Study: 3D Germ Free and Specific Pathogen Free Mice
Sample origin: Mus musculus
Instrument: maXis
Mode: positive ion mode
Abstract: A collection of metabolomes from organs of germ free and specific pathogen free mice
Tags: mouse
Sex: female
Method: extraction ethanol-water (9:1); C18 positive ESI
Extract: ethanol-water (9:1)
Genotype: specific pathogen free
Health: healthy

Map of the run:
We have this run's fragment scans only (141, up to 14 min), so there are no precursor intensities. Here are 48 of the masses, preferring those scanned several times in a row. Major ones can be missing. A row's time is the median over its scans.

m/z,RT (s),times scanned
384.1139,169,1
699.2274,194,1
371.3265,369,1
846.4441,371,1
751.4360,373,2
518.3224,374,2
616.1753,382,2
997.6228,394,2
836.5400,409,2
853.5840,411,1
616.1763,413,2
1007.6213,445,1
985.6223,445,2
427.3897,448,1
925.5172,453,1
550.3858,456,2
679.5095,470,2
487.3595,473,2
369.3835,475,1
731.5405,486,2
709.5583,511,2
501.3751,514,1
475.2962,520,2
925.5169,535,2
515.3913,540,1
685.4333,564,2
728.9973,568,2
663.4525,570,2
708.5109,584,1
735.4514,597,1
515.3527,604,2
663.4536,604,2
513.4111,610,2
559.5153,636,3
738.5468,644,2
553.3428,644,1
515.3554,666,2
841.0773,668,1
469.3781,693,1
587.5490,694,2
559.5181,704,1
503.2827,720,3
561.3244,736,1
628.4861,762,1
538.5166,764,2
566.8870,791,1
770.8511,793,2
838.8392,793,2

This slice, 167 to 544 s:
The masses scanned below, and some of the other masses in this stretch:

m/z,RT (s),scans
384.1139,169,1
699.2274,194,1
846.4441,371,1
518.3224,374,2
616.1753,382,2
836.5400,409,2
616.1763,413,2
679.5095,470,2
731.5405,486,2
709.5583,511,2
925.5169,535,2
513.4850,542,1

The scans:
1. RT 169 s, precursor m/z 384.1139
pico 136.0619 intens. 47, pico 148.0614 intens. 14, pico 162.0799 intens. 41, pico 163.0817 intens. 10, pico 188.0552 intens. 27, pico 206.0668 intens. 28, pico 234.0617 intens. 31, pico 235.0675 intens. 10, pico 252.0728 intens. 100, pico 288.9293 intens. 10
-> [M+H]+ of C14H17N5O8, probably S-N6-succinyladenosine, O=C(O)CC(Nc1ncnc2c1ncn2C1OC(CO)C(O)C1O)C(=O)O.
Peak assignments: 136.0619 C5H6N5+ protonated adenine; 188.0552 C7H10NO5+; 252.0728 C9H10N5O4+ from *n1cnc2c(NC(CC(=O)O)C(=O)O)ncnc21
Ranked candidates for C14H17N5O8 [M+H]+: S-N6-succinyladenosine, O=C(O)CC(Nc1ncnc2c1ncn2C1OC(CO)C(O)C1O)C(=O)O 0.83; O=C(CC(O)C(=O)O)Nc1ncnc2c1ncn2C1OC(CO)C(O)C1O (in silico) 0.03; not listed 0.14

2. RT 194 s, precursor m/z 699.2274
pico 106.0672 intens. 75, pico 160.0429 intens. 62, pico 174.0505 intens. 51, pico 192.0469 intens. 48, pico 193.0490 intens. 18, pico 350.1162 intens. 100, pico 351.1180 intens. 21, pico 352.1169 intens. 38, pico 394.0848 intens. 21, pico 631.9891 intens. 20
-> Tentative composition C32H39N6O8S2+.
Peak assignments: 160.0429 C6H10NO2S+; 174.0505 C5H8N3O4+; 192.0469 C10H10NOS+

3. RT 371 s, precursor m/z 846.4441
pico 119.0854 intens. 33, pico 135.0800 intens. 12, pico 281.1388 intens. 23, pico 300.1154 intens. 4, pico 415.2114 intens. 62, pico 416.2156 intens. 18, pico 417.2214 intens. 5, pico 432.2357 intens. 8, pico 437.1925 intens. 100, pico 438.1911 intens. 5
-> Tentative composition C48H64NO12+. This ion alone may not settle the call.
Peak assignments: 119.0854 C9H11+; 135.0800 C9H11O+; 281.1388 C15H21O5+; 415.2114 C24H31O6+; 437.1925 C33H25O+; 438.1911 C25H28NO6+

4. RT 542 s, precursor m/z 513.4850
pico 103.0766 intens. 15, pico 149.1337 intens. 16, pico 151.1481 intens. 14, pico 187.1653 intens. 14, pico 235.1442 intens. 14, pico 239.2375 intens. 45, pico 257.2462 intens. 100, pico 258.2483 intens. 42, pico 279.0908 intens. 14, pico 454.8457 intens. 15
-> The ion at 257.2462 would be the monomer if this is a proton-bound dimer. Low-mass fragments fit 151.1481 C11H19+.

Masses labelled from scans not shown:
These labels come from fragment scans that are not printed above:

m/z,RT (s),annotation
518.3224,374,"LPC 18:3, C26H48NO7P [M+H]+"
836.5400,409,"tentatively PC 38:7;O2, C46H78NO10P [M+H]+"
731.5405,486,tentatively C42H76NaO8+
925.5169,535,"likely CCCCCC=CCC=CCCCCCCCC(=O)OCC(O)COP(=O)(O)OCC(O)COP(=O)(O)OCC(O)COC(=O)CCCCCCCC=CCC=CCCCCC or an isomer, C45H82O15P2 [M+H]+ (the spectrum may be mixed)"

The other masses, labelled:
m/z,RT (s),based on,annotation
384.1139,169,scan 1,"likely S-N6-succinyladenosine, C14H17N5O8 [M+H]+"
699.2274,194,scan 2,tentatively C32H39N6O8S2+
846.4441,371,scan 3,tentatively C48H64NO12+
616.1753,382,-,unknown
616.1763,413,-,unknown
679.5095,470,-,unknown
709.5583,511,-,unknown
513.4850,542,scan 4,unknown